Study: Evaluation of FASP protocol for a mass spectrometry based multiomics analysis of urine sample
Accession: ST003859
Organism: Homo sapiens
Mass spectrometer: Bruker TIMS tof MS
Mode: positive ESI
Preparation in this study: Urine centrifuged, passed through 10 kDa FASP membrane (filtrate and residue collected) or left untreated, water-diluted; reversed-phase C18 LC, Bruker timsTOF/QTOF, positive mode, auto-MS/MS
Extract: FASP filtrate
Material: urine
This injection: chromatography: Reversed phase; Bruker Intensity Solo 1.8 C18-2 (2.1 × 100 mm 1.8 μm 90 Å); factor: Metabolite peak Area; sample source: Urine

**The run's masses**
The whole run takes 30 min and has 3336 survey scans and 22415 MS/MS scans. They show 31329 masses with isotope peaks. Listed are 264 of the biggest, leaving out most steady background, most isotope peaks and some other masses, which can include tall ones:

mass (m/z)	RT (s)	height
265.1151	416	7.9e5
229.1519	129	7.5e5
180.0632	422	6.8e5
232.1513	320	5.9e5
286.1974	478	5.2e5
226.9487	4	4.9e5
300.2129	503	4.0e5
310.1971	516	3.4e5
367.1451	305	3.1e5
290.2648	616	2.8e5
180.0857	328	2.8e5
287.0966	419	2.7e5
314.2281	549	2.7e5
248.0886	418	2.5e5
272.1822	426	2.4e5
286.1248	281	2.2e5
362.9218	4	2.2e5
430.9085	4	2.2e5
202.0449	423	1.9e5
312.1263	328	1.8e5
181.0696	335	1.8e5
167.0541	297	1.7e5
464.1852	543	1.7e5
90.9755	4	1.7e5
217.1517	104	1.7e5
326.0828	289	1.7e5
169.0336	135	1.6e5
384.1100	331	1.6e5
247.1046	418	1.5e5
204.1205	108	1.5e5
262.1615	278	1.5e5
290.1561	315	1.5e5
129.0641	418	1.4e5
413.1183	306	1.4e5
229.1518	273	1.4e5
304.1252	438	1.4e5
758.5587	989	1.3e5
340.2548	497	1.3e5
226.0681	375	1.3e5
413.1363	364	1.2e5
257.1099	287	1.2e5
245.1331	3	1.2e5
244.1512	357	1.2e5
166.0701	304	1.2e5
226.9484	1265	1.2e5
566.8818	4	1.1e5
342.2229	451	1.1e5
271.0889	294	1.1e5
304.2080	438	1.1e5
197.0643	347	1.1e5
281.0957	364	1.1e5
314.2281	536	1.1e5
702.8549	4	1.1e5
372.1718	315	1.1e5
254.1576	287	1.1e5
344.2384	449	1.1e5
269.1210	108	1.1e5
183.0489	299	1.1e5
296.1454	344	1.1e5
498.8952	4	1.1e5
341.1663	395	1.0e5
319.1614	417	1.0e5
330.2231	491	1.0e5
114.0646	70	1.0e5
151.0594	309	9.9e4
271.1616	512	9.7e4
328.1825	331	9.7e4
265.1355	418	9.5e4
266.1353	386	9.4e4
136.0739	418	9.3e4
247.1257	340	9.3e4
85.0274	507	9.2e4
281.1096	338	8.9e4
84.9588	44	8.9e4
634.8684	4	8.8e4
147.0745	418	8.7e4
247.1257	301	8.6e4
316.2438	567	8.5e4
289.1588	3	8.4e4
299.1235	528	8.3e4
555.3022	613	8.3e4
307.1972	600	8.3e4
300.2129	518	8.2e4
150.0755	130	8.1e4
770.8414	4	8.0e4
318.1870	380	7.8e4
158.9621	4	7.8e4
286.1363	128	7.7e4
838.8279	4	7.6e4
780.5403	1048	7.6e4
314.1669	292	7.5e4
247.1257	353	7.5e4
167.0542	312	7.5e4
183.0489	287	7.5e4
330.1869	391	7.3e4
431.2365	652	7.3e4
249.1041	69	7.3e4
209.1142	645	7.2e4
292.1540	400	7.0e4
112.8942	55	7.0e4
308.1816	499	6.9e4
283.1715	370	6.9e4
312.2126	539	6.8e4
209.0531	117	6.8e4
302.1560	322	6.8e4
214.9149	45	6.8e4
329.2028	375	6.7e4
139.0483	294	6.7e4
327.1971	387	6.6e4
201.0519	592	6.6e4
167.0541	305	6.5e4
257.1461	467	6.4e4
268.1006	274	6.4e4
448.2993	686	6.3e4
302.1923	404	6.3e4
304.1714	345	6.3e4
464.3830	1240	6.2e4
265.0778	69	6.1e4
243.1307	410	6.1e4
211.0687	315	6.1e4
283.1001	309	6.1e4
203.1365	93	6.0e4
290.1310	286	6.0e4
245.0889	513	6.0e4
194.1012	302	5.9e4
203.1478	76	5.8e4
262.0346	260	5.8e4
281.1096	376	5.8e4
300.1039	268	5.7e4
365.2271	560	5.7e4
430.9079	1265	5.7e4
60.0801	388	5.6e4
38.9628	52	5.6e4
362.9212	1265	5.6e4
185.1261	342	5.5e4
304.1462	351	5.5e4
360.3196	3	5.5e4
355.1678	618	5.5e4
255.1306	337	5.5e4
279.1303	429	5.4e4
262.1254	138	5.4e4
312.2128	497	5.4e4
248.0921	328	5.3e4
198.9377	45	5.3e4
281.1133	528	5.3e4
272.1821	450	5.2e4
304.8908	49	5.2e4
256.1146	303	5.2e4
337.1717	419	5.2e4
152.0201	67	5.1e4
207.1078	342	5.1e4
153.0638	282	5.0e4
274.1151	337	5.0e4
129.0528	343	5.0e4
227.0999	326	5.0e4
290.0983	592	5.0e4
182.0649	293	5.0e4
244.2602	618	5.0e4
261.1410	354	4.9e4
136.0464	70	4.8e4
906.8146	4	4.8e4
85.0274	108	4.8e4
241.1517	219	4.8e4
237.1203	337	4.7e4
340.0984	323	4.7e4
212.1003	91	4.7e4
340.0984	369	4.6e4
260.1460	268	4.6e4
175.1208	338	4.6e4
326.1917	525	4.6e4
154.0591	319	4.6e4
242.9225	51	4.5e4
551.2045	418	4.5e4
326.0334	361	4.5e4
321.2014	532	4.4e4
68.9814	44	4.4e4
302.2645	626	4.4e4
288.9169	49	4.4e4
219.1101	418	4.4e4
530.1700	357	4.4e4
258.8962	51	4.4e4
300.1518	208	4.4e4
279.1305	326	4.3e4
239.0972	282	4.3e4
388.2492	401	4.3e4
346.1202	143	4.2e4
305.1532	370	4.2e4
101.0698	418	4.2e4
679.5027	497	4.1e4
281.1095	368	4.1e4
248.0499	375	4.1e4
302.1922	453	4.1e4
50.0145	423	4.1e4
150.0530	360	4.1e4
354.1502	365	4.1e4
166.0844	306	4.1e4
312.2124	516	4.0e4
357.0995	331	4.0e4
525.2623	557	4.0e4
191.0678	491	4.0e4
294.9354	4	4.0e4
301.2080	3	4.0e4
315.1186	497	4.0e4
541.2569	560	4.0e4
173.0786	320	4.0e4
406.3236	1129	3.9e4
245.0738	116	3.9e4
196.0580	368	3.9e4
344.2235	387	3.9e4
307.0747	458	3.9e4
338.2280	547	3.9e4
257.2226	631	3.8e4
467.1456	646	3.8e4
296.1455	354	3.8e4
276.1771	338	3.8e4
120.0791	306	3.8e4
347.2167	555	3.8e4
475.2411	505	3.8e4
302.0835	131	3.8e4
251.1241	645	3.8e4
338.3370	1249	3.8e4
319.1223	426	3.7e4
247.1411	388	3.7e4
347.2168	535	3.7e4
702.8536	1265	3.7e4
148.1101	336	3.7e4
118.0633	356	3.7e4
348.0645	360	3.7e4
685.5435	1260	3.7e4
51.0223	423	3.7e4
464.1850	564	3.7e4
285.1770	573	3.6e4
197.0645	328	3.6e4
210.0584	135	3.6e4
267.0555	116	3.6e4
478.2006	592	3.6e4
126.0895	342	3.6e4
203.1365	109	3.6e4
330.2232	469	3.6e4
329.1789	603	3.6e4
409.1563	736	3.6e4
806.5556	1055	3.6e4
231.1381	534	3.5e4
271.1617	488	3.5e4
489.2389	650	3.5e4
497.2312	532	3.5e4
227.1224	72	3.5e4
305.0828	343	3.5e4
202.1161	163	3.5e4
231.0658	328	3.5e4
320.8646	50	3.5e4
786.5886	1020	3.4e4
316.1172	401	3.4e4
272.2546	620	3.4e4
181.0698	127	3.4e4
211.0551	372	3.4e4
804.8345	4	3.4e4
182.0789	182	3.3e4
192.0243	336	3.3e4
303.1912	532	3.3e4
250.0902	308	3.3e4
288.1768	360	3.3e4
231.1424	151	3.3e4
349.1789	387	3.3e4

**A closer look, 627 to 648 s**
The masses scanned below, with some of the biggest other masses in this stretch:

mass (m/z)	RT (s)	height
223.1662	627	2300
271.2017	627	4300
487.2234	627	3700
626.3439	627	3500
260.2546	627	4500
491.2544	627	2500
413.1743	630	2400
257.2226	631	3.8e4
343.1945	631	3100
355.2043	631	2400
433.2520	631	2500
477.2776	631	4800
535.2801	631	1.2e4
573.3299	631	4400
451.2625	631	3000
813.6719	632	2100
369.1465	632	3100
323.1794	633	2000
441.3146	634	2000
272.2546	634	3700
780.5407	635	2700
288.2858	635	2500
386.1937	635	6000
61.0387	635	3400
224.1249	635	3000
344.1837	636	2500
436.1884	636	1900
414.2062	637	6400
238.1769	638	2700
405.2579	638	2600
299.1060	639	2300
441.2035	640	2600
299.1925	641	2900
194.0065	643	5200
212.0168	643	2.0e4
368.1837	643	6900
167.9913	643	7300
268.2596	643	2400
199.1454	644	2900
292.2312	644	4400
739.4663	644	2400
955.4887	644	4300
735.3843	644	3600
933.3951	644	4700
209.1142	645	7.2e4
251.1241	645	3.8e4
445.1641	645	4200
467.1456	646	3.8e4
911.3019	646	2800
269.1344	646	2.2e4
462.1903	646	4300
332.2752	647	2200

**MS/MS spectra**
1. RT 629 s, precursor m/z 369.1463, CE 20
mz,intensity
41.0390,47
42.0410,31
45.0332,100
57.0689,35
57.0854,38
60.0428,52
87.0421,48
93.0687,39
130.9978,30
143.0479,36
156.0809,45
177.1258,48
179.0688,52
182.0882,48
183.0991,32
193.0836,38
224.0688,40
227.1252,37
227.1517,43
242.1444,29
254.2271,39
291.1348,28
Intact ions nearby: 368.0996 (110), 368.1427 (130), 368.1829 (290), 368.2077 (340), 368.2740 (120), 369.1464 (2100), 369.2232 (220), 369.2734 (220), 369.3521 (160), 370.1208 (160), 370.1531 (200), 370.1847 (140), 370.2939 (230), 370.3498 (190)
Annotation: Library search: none. No formula scored well. By mass alone: 87.0421 C4H7O2+, 60.0428 C2H6NO+, 57.0689 C4H9+, 45.0332 C2H5O+, 41.0390 C3H5+.

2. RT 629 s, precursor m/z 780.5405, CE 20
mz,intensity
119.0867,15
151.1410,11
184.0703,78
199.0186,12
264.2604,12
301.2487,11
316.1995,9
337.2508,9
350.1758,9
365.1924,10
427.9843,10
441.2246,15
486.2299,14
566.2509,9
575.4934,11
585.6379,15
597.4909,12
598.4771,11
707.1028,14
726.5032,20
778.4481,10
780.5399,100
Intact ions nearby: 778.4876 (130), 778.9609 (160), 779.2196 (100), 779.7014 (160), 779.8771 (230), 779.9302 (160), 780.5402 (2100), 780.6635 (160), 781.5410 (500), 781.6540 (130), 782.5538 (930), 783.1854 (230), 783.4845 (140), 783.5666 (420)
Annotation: Composition C42H80NNaO8P+; not identified further. Likely class: Glycerophospholipids. Another ion of the same compound would help confirm this.
Peak assignments: 780.5399: C42H80NNaO8P+ (precursor); 119.0867: C9H11+

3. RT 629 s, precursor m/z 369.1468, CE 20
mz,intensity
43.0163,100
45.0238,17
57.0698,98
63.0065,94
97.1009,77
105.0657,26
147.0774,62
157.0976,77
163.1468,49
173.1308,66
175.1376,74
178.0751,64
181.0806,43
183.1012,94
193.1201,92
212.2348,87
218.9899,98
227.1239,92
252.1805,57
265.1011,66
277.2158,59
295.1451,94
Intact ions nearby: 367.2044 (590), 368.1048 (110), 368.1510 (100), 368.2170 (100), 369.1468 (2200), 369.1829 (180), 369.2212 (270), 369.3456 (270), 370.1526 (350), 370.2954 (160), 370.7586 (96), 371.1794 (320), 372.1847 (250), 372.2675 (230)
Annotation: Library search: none. No formula scored well. Neutral losses: C2H2O3 to 295.1451. By mass alone: 97.1009 C7H13+, 57.0698 C4H9+, 43.0163 C2H3O+.

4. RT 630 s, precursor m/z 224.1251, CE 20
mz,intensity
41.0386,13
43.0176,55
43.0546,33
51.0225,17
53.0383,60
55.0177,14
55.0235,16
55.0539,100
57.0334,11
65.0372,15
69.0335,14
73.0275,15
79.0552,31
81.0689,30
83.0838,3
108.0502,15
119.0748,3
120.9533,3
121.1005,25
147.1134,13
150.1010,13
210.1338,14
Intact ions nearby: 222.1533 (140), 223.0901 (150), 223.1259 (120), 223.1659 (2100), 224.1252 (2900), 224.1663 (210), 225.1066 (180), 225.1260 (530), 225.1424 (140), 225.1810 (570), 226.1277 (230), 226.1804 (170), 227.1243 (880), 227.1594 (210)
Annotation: Composition C12H18NO3+; not identified further. A better scan would help confirm this.
Peak assignments: 121.1005: C9H13+; 81.0689: C6H9+; 79.0552: C6H7+; 73.0275: C3H5O2+; 69.0335: C4H5O+; 65.0372: C5H5+; 57.0334: C3H5O+; 55.0539: C4H7+; 55.0177: C3H3O+; 53.0383: C4H5+; 51.0225: C4H3+; 43.0546: C3H7+; 43.0176: C2H3O+; 41.0386: C3H5+

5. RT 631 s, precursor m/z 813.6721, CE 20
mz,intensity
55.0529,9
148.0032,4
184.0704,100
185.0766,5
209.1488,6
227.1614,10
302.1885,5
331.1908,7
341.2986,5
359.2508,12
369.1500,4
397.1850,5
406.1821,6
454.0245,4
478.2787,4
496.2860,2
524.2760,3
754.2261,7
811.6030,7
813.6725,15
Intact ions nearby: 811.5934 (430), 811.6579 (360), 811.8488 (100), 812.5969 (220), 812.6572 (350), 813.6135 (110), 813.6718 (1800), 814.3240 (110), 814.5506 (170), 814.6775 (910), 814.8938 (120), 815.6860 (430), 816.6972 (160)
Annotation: Likely the lipid SM 42:2;O2 (C47H93N2O6P, [M+H]+). A better scan would help confirm this.
Peak assignments: 813.6725: C47H94N2O6P+ (precursor); 227.1614: C13H23O3+; 184.0704: C5H15NO4P+; 55.0529: C4H7+

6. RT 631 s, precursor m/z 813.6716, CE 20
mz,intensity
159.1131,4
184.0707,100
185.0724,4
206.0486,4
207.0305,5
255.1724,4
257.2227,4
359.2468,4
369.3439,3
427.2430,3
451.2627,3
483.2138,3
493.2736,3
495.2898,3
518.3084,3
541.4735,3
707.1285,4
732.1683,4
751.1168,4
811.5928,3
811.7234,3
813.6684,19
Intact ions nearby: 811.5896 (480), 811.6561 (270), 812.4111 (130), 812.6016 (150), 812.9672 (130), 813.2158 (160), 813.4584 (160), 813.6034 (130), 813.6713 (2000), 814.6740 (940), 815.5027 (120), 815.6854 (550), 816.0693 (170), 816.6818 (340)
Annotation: Likely the lipid SM 42:2;O2 (C47H93N2O6P, [M+H]+). A better scan would help confirm this.
Peak assignments: 184.0707: C5H15NO4P+

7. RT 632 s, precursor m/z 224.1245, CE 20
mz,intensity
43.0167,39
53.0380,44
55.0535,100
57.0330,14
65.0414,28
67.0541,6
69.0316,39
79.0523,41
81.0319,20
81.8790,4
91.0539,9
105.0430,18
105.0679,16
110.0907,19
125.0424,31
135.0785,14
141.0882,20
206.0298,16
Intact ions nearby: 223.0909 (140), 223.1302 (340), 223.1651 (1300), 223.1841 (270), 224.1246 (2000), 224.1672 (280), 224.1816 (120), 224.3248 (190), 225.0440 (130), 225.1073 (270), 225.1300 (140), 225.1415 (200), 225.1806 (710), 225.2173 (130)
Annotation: Composition C12H18NO3+; not identified further. A better scan would help confirm this.
Peak assignments: 135.0785: C9H11O+ loss of C3H7NO2; 105.0679: C8H9+; 91.0539: C7H7+; 81.0319: C5H5O+; 79.0523: C6H7+; 69.0316: C4H5O+; 67.0541: C5H7+; 57.0330: C3H5O+; 55.0535: C4H7+; 53.0380: C4H5+; 43.0167: C2H3O+

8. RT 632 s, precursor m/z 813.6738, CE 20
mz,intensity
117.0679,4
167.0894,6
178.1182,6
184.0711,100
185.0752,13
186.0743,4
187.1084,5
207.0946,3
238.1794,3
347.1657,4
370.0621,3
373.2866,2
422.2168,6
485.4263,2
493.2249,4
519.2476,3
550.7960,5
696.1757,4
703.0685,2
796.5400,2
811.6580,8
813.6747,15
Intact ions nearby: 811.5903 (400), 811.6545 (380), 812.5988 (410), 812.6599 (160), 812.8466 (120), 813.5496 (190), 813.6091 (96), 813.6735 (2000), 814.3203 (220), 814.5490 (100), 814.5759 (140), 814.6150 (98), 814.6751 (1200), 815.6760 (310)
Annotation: Likely the lipid SM 42:2;O2 (C47H93N2O6P, [M+H]+).
Peak assignments: 813.6747: C47H94N2O6P+ (precursor); 187.1084: C8H15N2O3+; 184.0711: C5H15NO4P+

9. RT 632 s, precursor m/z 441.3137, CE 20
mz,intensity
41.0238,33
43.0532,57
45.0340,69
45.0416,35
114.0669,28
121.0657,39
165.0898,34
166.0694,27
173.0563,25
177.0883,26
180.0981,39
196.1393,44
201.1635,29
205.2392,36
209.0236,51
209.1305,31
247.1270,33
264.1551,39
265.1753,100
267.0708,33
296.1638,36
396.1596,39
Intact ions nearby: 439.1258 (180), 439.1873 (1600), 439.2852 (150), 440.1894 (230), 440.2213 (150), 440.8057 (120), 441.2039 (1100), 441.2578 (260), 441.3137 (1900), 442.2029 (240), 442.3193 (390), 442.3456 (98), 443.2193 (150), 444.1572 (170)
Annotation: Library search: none. No formula scored well. By mass alone: 45.0340 C2H5O+, 43.0532 C3H7+. The spectrum may be mixed.

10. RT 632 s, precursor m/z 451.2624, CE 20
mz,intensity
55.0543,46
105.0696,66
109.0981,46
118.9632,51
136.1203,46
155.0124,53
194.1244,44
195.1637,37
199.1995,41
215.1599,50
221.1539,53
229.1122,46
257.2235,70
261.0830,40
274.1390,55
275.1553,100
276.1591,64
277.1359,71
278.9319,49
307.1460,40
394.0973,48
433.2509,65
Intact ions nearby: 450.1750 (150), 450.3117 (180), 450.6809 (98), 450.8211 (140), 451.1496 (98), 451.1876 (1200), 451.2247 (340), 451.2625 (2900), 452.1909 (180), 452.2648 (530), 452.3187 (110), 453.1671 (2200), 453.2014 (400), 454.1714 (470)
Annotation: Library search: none. No formula scored well. Neutral losses: H2O to 433.2509. By mass alone: 55.0543 C4H7+.

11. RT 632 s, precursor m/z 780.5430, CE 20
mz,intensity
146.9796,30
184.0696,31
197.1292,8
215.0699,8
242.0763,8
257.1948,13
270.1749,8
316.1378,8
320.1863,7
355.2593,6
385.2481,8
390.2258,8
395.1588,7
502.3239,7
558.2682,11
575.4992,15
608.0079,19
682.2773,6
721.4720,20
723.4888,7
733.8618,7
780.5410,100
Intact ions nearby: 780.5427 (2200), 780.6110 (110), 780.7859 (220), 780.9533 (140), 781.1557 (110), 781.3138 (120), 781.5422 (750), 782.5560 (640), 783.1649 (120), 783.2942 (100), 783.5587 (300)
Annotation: Composition C42H80NNaO8P+; not identified further. Likely class: Glycerophospholipids. Another ion of the same compound would help confirm this.
Peak assignments: 780.5410: C42H80NNaO8P+ (precursor); 723.4888: C39H73NaO8P+ loss of C3H7N; 721.4720: C39H71NaO8P+ loss of C3H9N; 215.0699: C13H11O3+; 146.9796: C2H5NaO4P+

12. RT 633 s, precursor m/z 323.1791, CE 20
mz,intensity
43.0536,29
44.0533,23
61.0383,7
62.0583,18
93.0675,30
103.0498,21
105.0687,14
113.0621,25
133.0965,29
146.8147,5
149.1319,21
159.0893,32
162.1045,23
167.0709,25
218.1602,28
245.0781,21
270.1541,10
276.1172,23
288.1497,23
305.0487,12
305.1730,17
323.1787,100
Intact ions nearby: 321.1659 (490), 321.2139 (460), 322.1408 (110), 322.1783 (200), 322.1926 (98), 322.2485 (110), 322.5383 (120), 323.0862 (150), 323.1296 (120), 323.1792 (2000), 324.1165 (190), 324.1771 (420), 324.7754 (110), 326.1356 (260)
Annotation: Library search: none. No formula scored well. By mass alone: 62.0583 C2H8NO+, 43.0536 C3H7+.

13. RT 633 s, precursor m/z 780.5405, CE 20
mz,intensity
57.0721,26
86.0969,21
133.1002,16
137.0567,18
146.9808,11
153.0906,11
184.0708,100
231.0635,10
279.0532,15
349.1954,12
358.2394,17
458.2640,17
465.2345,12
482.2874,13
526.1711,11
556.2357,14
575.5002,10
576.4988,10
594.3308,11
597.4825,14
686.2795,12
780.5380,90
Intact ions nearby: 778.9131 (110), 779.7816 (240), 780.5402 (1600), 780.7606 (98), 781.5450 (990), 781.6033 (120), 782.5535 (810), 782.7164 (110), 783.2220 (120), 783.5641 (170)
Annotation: Tentative composition C42H80NNaO8P+. Likely class: Glycerophospholipids. Another ion of the same compound would help confirm this.
Peak assignments: 780.5380: C42H80NNaO8P+ (precursor); 465.2345: C23H39NaO6P+; 153.0906: C9H13O2+; 146.9808: C2H5NaO4P+; 137.0567: C6H10NaO2+; 133.1002: C10H13+; 86.0969: C5H12N+

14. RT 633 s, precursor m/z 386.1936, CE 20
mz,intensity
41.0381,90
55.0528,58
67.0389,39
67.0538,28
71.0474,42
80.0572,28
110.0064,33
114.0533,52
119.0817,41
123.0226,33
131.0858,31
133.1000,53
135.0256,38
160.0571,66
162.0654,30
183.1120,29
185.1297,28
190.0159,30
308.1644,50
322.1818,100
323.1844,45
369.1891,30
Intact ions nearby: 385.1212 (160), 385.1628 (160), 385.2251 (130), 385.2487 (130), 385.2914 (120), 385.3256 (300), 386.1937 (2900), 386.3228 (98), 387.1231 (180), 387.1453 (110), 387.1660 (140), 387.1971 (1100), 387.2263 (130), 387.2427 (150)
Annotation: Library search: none. Tentative formulas, best first: C17H33NNaO5S+ 0.09. By mass alone: 55.0528 C4H7+, 41.0381 C3H5+.

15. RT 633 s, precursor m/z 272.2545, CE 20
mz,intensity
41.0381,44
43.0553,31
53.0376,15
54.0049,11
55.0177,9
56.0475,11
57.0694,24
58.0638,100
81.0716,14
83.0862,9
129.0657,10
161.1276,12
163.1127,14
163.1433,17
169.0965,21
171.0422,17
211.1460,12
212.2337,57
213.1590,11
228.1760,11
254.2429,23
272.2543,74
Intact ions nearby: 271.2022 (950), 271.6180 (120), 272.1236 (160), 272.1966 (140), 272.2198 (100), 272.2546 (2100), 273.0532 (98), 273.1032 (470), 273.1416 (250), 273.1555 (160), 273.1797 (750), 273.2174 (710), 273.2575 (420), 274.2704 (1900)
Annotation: Composition C16H34NO2+; not identified further. A better scan would help confirm this.
Peak assignments: 272.2543: C16H34NO2+ (precursor); 212.2337: C14H30N+ loss of C2H4O2; 83.0862: C6H11+; 58.0638: C3H8N+; 57.0694: C4H9+; 56.0475: C3H6N+; 55.0177: C3H3O+; 53.0376: C4H5+; 43.0553: C3H7+; 41.0381: C3H5+

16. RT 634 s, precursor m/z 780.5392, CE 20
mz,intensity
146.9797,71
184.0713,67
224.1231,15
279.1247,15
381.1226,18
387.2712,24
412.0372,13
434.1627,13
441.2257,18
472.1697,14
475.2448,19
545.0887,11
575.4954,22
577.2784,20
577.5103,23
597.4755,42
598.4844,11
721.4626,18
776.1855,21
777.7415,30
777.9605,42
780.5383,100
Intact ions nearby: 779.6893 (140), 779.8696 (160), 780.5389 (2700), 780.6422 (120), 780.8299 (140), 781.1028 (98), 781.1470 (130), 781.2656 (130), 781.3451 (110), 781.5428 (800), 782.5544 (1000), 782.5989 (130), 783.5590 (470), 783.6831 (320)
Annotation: Tentative composition C42H80NNaO8P+. Another ion of the same compound would help confirm this.
Peak assignments: 780.5383: C42H80NNaO8P+ (precursor); 224.1231: C10H19NNaO3+; 146.9797: C2H5NaO4P+

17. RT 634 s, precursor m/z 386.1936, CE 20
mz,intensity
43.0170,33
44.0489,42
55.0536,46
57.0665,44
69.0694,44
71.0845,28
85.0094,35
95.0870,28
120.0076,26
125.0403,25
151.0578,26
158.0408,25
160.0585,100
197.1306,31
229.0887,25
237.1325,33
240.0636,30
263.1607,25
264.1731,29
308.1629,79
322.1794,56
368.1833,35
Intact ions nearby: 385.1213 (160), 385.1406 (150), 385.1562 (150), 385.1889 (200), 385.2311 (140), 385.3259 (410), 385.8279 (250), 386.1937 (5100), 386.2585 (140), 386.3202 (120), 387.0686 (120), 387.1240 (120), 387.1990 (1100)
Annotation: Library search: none. Tentative formulas, best first: C22H28NO5+ 0.83; C17H33NNaO5S+ 0.15. If right, neutral C22H27NO5, [M+H]+. If C22H28NO5+: fragment formulas: 368.1833 C22H26NO4+, 322.1794 C21H24NO2+, 308.1629 C20H22NO2+, 264.1731 C19H22N+, 263.1607 C16H23O3+, 240.0636 C14H10NO3+, 197.1306 C15H17+, 160.0585 C6H10NO4+, 151.0578 C5H11O5+, 71.0845 C5H11+, 69.0694 C5H9+, 55.0536 C4H7+, 44.0489 C2H6N+, 43.0170 C2H3O+. Neutral losses: H2O to 368.1833, CH2O2 + H2O to 322.1794.

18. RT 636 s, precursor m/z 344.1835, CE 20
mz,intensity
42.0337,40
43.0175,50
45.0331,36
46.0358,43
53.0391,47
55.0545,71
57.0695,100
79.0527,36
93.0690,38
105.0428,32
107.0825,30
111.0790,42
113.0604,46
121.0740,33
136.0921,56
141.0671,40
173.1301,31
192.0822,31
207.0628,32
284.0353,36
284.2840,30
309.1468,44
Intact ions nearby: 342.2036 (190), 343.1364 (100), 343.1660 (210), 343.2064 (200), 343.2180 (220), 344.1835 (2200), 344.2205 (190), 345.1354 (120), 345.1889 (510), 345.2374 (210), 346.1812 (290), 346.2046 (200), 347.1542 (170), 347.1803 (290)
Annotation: Tentative composition C20H26NO4+.
Peak assignments: 309.1468: C20H21O3+ loss of H2O + NH3; 207.0628: C11H11O4+; 173.1301: C13H17+; 113.0604: C6H9O2+; 111.0790: C7H11O+; 93.0690: C7H9+; 79.0527: C6H7+; 57.0695: C4H9+; 55.0545: C4H7+; 53.0391: C4H5+; 45.0331: C2H5O+; 43.0175: C2H3O+; 42.0337: C2H4N+

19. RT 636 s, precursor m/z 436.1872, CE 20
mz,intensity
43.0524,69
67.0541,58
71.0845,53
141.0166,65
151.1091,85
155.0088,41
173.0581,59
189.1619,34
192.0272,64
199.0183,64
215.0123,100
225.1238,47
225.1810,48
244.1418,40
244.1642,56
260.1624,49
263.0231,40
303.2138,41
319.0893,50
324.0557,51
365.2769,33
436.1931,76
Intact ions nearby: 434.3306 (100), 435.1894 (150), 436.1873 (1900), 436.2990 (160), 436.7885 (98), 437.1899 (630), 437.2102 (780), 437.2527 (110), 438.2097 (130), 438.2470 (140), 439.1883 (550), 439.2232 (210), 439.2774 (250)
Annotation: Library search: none. No formula scored well. By mass alone: 71.0845 C5H11+, 43.0524 C3H7+.

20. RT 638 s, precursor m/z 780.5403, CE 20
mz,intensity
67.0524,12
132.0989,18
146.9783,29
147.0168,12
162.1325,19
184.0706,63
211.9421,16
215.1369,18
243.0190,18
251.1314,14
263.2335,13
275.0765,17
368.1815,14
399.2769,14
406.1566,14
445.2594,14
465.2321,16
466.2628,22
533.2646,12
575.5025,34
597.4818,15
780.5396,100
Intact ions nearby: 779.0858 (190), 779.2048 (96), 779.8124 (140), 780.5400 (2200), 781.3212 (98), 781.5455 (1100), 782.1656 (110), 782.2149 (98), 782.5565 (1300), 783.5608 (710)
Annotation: Tentative composition C42H80NNaO8P+. Likely class: Glycerophospholipids. Another ion of the same compound would help confirm this.
Peak assignments: 780.5396: C42H80NNaO8P+ (precursor); 466.2628: C23H42NNaO5P+; 465.2321: C23H39NaO6P+; 147.0168: C3H9NaO3P+

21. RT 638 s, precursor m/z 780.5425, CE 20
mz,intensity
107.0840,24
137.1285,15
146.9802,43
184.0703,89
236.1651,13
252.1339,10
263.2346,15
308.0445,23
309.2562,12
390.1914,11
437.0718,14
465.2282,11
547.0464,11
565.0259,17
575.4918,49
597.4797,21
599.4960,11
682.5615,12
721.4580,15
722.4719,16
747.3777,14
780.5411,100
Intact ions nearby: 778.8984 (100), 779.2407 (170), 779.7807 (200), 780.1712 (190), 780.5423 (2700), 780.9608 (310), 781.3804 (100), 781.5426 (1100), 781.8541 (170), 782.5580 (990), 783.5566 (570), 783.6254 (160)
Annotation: Composition C42H80NNaO8P+; not identified further. Likely class: Glycerophospholipids. Another ion of the same compound would help confirm this.
Peak assignments: 780.5411: C42H80NNaO8P+ (precursor); 722.4719: C38H70NNaO8P+ loss of C4H10; 146.9802: C2H5NaO4P+

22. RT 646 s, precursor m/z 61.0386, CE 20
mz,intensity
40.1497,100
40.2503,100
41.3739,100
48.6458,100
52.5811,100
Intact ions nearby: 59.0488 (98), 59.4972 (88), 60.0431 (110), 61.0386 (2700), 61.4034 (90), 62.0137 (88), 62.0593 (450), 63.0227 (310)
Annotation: Tentative composition CH5N2O+. A better scan would help confirm this. Some main peaks are unassigned, so the spectrum may be mixed.

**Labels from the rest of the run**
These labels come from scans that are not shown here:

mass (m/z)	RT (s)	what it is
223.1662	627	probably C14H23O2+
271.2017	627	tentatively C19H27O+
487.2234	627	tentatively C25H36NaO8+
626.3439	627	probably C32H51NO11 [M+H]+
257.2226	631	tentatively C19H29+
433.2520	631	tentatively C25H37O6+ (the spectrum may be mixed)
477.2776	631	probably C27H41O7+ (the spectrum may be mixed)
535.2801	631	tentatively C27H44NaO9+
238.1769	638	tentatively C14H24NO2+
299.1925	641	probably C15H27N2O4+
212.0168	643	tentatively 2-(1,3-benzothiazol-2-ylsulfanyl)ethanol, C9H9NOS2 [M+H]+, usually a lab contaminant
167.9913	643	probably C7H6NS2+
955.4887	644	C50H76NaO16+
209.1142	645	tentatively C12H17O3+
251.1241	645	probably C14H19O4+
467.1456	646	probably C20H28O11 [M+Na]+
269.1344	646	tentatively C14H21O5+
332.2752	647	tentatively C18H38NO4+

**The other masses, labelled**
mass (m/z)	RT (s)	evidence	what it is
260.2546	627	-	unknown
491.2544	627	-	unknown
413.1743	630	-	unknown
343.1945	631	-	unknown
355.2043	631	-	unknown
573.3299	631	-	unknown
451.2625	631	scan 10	unknown
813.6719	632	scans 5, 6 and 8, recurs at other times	likely SM 42:2;O2, C47H93N2O6P [M+H]+ (perhaps background, or a peak's tail)
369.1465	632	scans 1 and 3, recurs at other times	unknown (perhaps background, or a peak's tail)
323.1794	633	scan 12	unknown
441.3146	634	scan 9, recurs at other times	unknown (perhaps background, or a peak's tail)
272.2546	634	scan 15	probably C16H34NO2+
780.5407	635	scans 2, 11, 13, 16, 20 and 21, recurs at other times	probably C42H80NNaO8P+ (perhaps background, or a peak's tail)
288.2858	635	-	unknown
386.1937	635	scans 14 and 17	unknown
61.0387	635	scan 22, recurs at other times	tentatively CH5N2O+ (the spectrum may be mixed) (perhaps background, or a peak's tail)
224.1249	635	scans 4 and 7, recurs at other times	probably C12H18NO3+ (perhaps background, or a peak's tail)
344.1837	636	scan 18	tentatively C20H26NO4+
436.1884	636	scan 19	unknown
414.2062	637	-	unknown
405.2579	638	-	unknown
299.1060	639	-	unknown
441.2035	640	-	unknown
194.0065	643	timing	probably [M+H-H2O]+ of the molecule that gives 212.0168 (tentatively 2-(1,3-benzothiazol-2-ylsulfanyl)ethanol), usually a lab contaminant
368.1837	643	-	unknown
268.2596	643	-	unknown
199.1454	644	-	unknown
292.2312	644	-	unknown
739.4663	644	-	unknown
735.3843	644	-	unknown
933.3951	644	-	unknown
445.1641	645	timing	probably [M+H]+ of the molecule that gives 467.1456 (C20H28O11)
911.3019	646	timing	probably [2M+Na]+ of the molecule that gives 467.1456 (C20H28O11)
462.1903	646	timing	probably [M+NH4]+ of the molecule that gives 467.1456 (C20H28O11)

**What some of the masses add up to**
- At 643 s, 2 masses probably come from one molecule, tentatively 2-(1,3-benzothiazol-2-ylsulfanyl)ethanol (C9H9NOS2), usually a lab contaminant: 212.0168 [M+H]+ and 194.0065 [M+H-H2O]+.
- At 646 s, 4 masses probably come from one molecule, C20H28O11: 467.1456 [M+Na]+, 445.1641 [M+H]+, 462.1903 [M+NH4]+ and 911.3019 [2M+Na]+.